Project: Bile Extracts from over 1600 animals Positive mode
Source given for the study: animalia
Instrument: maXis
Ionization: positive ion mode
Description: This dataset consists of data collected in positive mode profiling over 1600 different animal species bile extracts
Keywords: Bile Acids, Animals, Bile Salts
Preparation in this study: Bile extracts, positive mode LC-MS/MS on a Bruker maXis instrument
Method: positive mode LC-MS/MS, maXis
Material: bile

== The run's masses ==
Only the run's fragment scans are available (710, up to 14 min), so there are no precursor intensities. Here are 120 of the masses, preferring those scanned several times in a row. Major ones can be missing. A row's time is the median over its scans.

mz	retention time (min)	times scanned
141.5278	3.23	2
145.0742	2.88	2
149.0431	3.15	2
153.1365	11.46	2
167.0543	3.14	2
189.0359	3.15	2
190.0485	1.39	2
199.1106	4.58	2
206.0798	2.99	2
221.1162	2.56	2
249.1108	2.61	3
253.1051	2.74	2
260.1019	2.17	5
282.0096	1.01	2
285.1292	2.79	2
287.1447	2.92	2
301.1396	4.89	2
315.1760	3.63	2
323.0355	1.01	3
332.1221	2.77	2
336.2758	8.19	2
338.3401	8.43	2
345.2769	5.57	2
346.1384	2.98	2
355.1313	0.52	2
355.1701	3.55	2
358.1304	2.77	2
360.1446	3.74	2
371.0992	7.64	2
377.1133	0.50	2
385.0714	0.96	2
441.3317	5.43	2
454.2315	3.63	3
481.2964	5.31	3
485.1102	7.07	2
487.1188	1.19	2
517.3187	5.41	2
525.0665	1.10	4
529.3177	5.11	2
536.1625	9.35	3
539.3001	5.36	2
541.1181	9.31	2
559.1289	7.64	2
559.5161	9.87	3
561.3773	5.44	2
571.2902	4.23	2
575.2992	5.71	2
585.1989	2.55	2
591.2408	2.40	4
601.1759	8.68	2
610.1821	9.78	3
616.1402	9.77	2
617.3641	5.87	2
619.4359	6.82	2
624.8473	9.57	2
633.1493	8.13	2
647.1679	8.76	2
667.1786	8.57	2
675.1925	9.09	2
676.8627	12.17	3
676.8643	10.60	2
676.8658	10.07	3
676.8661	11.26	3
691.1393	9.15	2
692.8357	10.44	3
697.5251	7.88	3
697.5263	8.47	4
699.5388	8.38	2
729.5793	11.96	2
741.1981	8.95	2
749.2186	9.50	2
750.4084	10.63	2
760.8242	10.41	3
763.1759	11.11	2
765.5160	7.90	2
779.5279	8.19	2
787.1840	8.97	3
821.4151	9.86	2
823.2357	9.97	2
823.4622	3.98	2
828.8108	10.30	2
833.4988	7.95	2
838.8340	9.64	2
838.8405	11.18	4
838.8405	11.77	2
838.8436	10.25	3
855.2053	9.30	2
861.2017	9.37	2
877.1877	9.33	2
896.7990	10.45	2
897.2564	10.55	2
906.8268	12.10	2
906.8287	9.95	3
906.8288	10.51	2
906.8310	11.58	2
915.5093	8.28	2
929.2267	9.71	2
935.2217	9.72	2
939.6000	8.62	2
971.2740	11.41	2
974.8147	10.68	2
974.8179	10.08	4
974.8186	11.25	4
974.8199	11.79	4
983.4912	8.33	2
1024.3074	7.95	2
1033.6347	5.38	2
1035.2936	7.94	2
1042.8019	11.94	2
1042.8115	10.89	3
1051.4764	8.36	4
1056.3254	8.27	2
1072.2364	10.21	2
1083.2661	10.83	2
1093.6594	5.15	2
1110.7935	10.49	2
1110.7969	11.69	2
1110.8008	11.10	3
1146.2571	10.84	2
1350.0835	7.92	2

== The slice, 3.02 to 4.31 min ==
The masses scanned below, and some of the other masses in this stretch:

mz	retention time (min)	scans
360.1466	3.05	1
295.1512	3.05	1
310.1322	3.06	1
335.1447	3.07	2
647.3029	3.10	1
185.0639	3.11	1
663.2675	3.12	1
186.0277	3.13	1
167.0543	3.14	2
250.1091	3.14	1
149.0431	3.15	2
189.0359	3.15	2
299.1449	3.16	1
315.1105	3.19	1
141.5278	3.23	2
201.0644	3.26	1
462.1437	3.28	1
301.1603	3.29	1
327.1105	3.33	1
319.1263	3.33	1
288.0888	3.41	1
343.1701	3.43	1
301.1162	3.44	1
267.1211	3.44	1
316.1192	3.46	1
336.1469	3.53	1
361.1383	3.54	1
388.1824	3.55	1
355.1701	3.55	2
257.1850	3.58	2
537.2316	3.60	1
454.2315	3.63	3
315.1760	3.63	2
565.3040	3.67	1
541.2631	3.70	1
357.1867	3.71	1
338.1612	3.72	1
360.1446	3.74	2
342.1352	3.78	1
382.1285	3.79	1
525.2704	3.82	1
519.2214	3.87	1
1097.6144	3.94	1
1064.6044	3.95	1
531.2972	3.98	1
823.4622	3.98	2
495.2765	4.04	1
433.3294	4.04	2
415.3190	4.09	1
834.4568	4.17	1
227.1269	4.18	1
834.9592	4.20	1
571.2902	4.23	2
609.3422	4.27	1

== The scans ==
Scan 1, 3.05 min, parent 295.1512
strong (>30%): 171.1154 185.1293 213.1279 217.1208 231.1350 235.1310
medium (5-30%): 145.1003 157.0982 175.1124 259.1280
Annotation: Likely formula C16H22O5 ([M+H]+, ion C16H23O5+). Confidence 0.82.
Annotated peaks:
m/z 235.1310 C14H19O3+
m/z 217.1208 C14H17O2+
m/z 213.1279 C15H17O+
m/z 175.1124 C12H15O+
m/z 171.1154 C13H15+
m/z 145.1003 C11H13+

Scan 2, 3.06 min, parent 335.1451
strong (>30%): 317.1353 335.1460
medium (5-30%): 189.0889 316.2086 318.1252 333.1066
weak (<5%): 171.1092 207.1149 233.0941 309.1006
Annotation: Precursor loses H2O to 317.1353, C6H10O4 to 189.0889. No confident formula. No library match.

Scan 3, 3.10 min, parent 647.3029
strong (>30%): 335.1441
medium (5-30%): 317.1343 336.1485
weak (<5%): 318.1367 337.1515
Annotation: Ranked ion formulas (unconfirmed): C34H47O12+, score 0.20. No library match.

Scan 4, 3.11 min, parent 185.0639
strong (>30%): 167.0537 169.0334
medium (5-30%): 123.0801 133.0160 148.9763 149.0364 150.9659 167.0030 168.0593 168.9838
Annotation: Best ion formula, uncertain: C5H13O7+. Another ion of the same compound would help confirm this. Confidence 0.68.
Annotated peaks:
m/z 169.0334 C4H9O7+
m/z 167.0537 C5H11O6+

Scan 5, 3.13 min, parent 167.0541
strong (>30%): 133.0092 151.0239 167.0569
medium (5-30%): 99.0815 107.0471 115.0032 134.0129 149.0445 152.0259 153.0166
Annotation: Best ion formula, uncertain: C5H11O6+. This scan alone may not settle the call. Confidence 0.84.
Annotated peaks:
m/z 151.0239 C4H7O6+
m/z 149.0445 C5H9O5+
m/z 115.0032 C4H3O4+
Candidates for C5H10O6 [M+H]+, with the chance of each:
Xylonic acid, O=C(O)C(O)C(O)C(O)CO (0.25)
Xylan,Birch, OC1OC(O)C(O)C(O)C1O (0.03)
other (0.72)

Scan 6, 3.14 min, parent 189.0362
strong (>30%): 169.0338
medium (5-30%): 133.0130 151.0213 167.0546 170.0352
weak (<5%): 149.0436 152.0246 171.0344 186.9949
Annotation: Best ion formula, uncertain: C5H10NaO6+. Another ion of the same compound would help confirm this. Some main peaks are unassigned, so the spectrum may be mixed.

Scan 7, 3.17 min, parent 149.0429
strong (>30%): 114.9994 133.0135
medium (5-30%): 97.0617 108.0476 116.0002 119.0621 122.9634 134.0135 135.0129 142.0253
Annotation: Best ion formula, uncertain: C4H6N4NaO+. This scan alone may not settle the call. Some main peaks are unassigned, so the spectrum may be mixed.

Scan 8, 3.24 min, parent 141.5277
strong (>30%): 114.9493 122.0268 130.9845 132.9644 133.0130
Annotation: Likely inorganic or metal-containing ion. This scan alone may not settle the call. Confidence 0.62.

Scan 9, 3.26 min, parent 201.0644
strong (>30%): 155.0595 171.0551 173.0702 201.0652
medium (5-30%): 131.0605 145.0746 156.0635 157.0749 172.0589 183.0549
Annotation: Likely formula C11H8N2O2 ([M+H]+, ion C11H9N2O2+). Confidence 0.78.
Annotated peaks:
m/z 201.0652 precursor
m/z 183.0549 C11H7N2O+
m/z 173.0702 C10H9N2O+
m/z 171.0551 C10H7N2O+
m/z 157.0749 C10H9N2+
m/z 155.0595 C10H7N2+
m/z 145.0746 C9H9N2+
m/z 131.0605 C8H7N2+

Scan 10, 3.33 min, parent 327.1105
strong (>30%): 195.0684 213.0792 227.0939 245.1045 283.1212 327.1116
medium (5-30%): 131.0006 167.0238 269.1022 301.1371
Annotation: Precursor loses CO2 to 283.1212, C5H8O4 to 195.0684. No confident formula. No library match.

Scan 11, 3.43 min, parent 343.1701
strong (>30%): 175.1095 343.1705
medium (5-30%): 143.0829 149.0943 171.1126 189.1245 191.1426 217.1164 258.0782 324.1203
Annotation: No confident formula. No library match.

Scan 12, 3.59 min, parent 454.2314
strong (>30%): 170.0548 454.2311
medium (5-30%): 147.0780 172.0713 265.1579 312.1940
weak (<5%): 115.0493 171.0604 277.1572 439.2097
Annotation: Ranked ion formulas (unconfirmed): C25H32N3O5+, score 0.81. If right, neutral C25H31N3O5, [M+H]+. Assuming C25H32N3O5+: fragments: 277.1572 C20H21O+, 265.1579 C19H21O+, 172.0713 C6H10N3O3+, 170.0548 C6H8N3O3+, 115.0493 C4H7N2O2+. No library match.

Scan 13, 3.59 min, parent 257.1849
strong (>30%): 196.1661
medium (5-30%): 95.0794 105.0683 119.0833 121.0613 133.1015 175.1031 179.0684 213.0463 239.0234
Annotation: Ion formula C13H25N2O3+; adduct and structure open. This scan alone may not settle the call. Some main peaks are unassigned, so the spectrum may be mixed.

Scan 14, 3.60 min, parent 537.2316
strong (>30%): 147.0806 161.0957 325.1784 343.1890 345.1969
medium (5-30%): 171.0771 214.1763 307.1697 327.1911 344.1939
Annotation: Best ion formula, uncertain: C27H37O11+. Confidence 0.87.
Annotated peaks:
m/z 343.1890 C21H27O4+
m/z 325.1784 C21H25O3+
m/z 307.1697 C21H23O2+
m/z 161.0957 C11H13O+
m/z 147.0806 C10H11O+
Candidates for C27H36O11 [M+H]+, with the chance of each:
CC12C=CC(=O)C=C1CCC1C2C(O)CC2(C)C1CCC2(O)C(=O)COC1OC(C(=O)O)C(O)C(O)C1O (0.15)
Aldosterone 18-glucuronide, CC12CCC(=O)C=C1CCC1C2C2CC3(C(OC4OC(C(=O)O)C(O)C(O)C4O)O2)C(C(=O)CO)CCC13 (0.09)
CC12CCC(=O)C=C1CCC1C2C2CC3(C(OC4C(O)OC(C(=O)O)C(O)C4O)O2)C(C(=O)CO)CCC13 (0.04)
other (0.72)

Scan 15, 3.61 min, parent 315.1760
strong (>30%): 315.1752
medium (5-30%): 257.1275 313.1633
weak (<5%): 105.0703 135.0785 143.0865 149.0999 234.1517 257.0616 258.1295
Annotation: By mass alone: 105.0703 C8H9+. No confident formula. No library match.

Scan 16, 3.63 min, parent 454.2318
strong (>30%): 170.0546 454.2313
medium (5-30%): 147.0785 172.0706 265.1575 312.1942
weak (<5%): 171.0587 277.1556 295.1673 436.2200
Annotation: By mass alone: 170.0546 C6H8N3O3+. No confident formula. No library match.

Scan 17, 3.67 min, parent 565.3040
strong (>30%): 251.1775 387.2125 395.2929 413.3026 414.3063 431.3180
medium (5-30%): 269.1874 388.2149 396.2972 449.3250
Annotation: Best ion formula, uncertain: C27H49O10S+. Another ion of the same compound would help confirm this. Some main peaks are unassigned, so the spectrum may be mixed.

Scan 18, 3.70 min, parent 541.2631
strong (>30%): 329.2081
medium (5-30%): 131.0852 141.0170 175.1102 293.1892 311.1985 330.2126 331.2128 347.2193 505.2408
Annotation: Likely formula C27H40O11 ([M+H]+, ion C27H41O11+). Confidence 0.83.
Annotated peaks:
m/z 505.2408 C27H37O9+
m/z 347.2193 C21H31O4+
m/z 329.2081 C21H29O3+
m/z 311.1985 C21H27O2+
m/z 293.1892 C21H25O+
m/z 175.1102 C12H15O+
m/z 141.0170 C6H5O4+
m/z 131.0852 C10H11+
Candidates for C27H40O11 [M+H]+, with the chance of each:
Tetrahydroaldosterone-3-glucuronide, CC12CCC(OC3OC(C(=O)O)C(O)C(O)C3O)CC1CCC1C2C2CC3(C(O)O2)C(C(=O)CO)CCC13 (0.31)
other (0.69)

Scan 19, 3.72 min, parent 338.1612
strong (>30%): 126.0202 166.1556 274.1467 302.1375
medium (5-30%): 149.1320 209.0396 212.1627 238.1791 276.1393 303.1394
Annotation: Likely formula C14H27NO6S ([M+H]+, ion C14H28NO6S+). Confidence 0.82.
Annotated peaks:
m/z 274.1467 C13H24NO3S+
m/z 238.1791 C14H24NO2+
m/z 212.1627 C12H22NO2+
m/z 149.1320 C11H17+
m/z 126.0202 C2H8NO3S+

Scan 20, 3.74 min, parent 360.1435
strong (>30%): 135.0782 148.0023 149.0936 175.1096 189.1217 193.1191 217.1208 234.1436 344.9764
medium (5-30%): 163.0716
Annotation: Appears at about the same time as scan 19, and together they fit one molecule, C14H27NO6S, as [M+H]+ there and [M+Na]+ here. From this scan alone: Ion formula C16H26NO6S+; adduct and structure open. This scan alone may not settle the call. Some main peaks are unassigned, so the spectrum may be mixed.

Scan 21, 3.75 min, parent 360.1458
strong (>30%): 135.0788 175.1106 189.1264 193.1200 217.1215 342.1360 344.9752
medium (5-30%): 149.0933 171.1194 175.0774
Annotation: Comes out with scan 19, and the two masses fit one molecule, C14H27NO6S, as [M+H]+ there and [M+Na]+ here. Without that clue: Likely formula C16H25NO6S ([M+H]+, ion C16H26NO6S+). Confidence 0.79.
Annotated peaks:
m/z 342.1360 C16H24NO5S+
m/z 217.1215 C14H17O2+
m/z 189.1264 C13H17O+
m/z 175.1106 C12H15O+
m/z 175.0774 C8H15O2S+
m/z 171.1194 C10H19S+
m/z 135.0788 C9H11O+

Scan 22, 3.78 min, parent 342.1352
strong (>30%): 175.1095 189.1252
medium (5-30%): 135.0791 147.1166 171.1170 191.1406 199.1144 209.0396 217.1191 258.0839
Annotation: Best ion formula, uncertain: C16H24NO5S+. Another ion of the same compound would help confirm this. Some main peaks are unassigned, so the spectrum may be mixed.

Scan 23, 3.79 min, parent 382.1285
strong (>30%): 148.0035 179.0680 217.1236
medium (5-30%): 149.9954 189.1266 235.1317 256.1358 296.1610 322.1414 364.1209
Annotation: Best ion formula, uncertain: C16H25NNaO6S+. Confidence 0.57.
Annotated peaks:
m/z 364.1209 C16H23NNaO5S+
m/z 189.1266 C13H17O+
m/z 179.0680 C8H12NaO3+

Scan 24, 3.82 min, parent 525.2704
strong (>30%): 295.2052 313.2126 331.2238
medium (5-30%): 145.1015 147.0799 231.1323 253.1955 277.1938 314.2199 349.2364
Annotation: Best ion formula, uncertain: C27H41O10+.

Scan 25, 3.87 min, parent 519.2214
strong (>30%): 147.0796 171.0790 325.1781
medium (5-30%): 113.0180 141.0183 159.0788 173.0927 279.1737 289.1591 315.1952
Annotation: Likely formula C27H34O10 ([M+H]+, ion C27H35O10+). Confidence 0.79. Class: Steroids and steroid derivatives.
Annotated peaks:
m/z 325.1781 C21H25O3+
m/z 315.1952 C20H27O3+
m/z 289.1591 C21H21O+
m/z 279.1737 C20H23O+
m/z 171.0790 C12H11O+
m/z 159.0788 C11H11O+
m/z 147.0796 C10H11O+
m/z 141.0183 C6H5O4+
Candidates for C27H36O11 [M+H-H2O]+, with the chance of each:
CC12C=CC(=O)C=C1CCC1C2C(O)CC2(C)C1CCC2(O)C(=O)COC1OC(C(=O)O)C(O)C(O)C1O (0.15)
other (0.85)

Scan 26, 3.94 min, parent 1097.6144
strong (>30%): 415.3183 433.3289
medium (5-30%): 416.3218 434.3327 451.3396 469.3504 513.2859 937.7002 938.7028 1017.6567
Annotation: Best ion formula, uncertain: C54H97O18S2+. Confidence 0.69.
Annotated peaks:
m/z 1017.6567 C54H97O15S+
m/z 433.3289 C27H45O4+
m/z 415.3183 C27H43O3+

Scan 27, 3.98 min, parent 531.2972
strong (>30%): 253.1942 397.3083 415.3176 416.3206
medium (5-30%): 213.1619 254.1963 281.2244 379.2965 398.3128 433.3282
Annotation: Ion formula C27H47O8S+; adduct and structure open. This scan alone may not settle the call. Some main peaks are unassigned, so the spectrum may be mixed.

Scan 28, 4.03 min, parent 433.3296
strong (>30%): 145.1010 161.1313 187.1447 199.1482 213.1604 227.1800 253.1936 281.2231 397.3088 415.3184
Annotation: Likely formula C27H48O6 ([M+H-2H2O]+, ion C27H45O4+). Some main peaks are unassigned, so the spectrum may be mixed.

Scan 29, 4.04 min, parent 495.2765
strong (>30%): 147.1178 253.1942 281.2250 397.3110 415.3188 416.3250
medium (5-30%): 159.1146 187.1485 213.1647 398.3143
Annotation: Likely formula C27H46O8S ([M+H-2H2O]+, ion C27H43O6S+). Confidence 0.79.
Annotated peaks:
m/z 415.3188 C27H43O3+
m/z 397.3110 C27H41O2+
m/z 281.2250 C21H29+
m/z 253.1942 C19H25+
m/z 187.1485 C14H19+
m/z 147.1178 C11H15+
Candidates for C27H46O8S [M+H-2H2O]+, with the chance of each:
CC(CCC1OCC1COS(=O)(=O)O)C1CCC2C3C(O)CC4CC(O)CCC4(C)C3CC(O)C12C (in silico) (0.08)
CC(COS(=O)(=O)O)C(=O)CCC(C)C1CCC2C3C(O)CC4CC(O)CCC4(C)C3CC(O)C12C (in silico) (0.03)
other (0.89)

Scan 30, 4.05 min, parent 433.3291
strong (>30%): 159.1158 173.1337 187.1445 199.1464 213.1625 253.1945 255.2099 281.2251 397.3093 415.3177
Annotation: Ion formula C27H45O4+; adduct and structure open. Confidence 1.00.
Annotated peaks:
m/z 415.3177 C27H43O3+
m/z 397.3093 C27H41O2+
m/z 255.2099 C19H27+
m/z 213.1625 C16H21+
m/z 199.1464 C15H19+
m/z 173.1337 C13H17+
m/z 159.1158 C12H15+

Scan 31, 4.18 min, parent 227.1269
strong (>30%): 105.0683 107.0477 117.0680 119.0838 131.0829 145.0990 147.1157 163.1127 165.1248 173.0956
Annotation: Precursor loses 3 H2O to 173.0956, CH2O2 + H2O to 163.1127. Ranked ion formulas (unconfirmed): C12H19O4+, score 0.48. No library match.

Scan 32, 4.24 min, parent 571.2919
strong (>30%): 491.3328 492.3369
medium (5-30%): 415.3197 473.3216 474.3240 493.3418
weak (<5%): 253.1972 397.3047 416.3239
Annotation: Likely formula C27H48O9S ([M+Na]+, ion C27H48NaO9S+). Confidence 0.99.
Annotated peaks:
m/z 491.3328 C27H48NaO6+
m/z 473.3216 C27H46NaO5+

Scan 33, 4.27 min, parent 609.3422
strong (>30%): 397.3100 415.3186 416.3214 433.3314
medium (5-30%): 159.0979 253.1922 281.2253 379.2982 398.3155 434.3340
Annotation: Best ion formula, uncertain: C32H50NO10+. Confidence 0.71. Class: Steroids and steroid derivatives. The selected precursor is its M+1 isotope peak.

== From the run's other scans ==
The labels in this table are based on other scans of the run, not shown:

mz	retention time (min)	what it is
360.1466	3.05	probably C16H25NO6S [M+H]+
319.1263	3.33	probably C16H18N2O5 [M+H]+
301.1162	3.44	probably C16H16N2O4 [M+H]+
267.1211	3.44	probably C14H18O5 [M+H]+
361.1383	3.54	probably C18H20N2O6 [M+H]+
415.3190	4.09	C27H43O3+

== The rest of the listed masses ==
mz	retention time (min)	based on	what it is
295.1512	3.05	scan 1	probably C16H22O5 [M+H]+
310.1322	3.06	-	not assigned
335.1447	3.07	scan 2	not assigned
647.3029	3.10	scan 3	not assigned
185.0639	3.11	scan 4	tentatively C5H13O7+
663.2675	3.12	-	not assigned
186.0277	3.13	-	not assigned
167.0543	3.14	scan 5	tentatively C5H11O6+
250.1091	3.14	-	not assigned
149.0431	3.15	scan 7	tentatively C4H6N4NaO+ (the spectrum may be mixed)
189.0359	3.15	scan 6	tentatively C5H10NaO6+ (the spectrum may be mixed)
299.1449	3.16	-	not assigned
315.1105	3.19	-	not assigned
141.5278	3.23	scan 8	probably an inorganic or metal-containing ion
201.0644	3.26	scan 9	probably C11H8N2O2 [M+H]+
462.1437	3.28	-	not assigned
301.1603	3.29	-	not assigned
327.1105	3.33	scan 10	not assigned
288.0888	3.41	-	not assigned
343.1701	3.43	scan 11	not assigned
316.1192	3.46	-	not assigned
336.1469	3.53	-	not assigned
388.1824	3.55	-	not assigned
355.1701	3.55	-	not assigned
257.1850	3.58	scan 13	probably C13H25N2O3+ (the spectrum may be mixed)
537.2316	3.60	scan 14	tentatively C27H37O11+
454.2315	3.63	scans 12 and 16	not assigned
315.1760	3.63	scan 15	not assigned
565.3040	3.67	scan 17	tentatively C27H49O10S+ (the spectrum may be mixed)
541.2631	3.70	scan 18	probably C27H40O11 [M+H]+
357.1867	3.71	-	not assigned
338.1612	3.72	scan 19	probably C14H27NO6S [M+H]+
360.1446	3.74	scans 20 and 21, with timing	probably C16H25NO6S [M+H]+, though it may just be [M+Na]+ of the molecule that gives 338.1612 (C14H27NO6S)
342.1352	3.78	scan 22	tentatively C16H24NO5S+ (the spectrum may be mixed)
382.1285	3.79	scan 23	tentatively C16H25NNaO6S+
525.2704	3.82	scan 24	tentatively C27H41O10+
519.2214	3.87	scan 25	probably C27H34O10 [M+H]+
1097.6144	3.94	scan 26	tentatively C54H97O18S2+
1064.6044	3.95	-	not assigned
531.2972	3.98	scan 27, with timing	probably [M+H]+ of the molecule that gives 495.2765 (C27H46O8S)
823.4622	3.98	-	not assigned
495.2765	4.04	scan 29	probably C27H46O8S [M+H-2H2O]+
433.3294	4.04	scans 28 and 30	probably C27H48O6 [M+H-2H2O]+ (the spectrum may be mixed)
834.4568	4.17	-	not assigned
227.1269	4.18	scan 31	not assigned
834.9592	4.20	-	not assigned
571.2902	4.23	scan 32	probably C27H48O9S [M+Na]+
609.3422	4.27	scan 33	perhaps an isotope peak of C32H50NO10+

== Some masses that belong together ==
- At 4.04 min, 2 masses probably come from one molecule, C27H46O8S: 495.2765 [M+H-2H2O]+ and 531.2972 [M+H]+.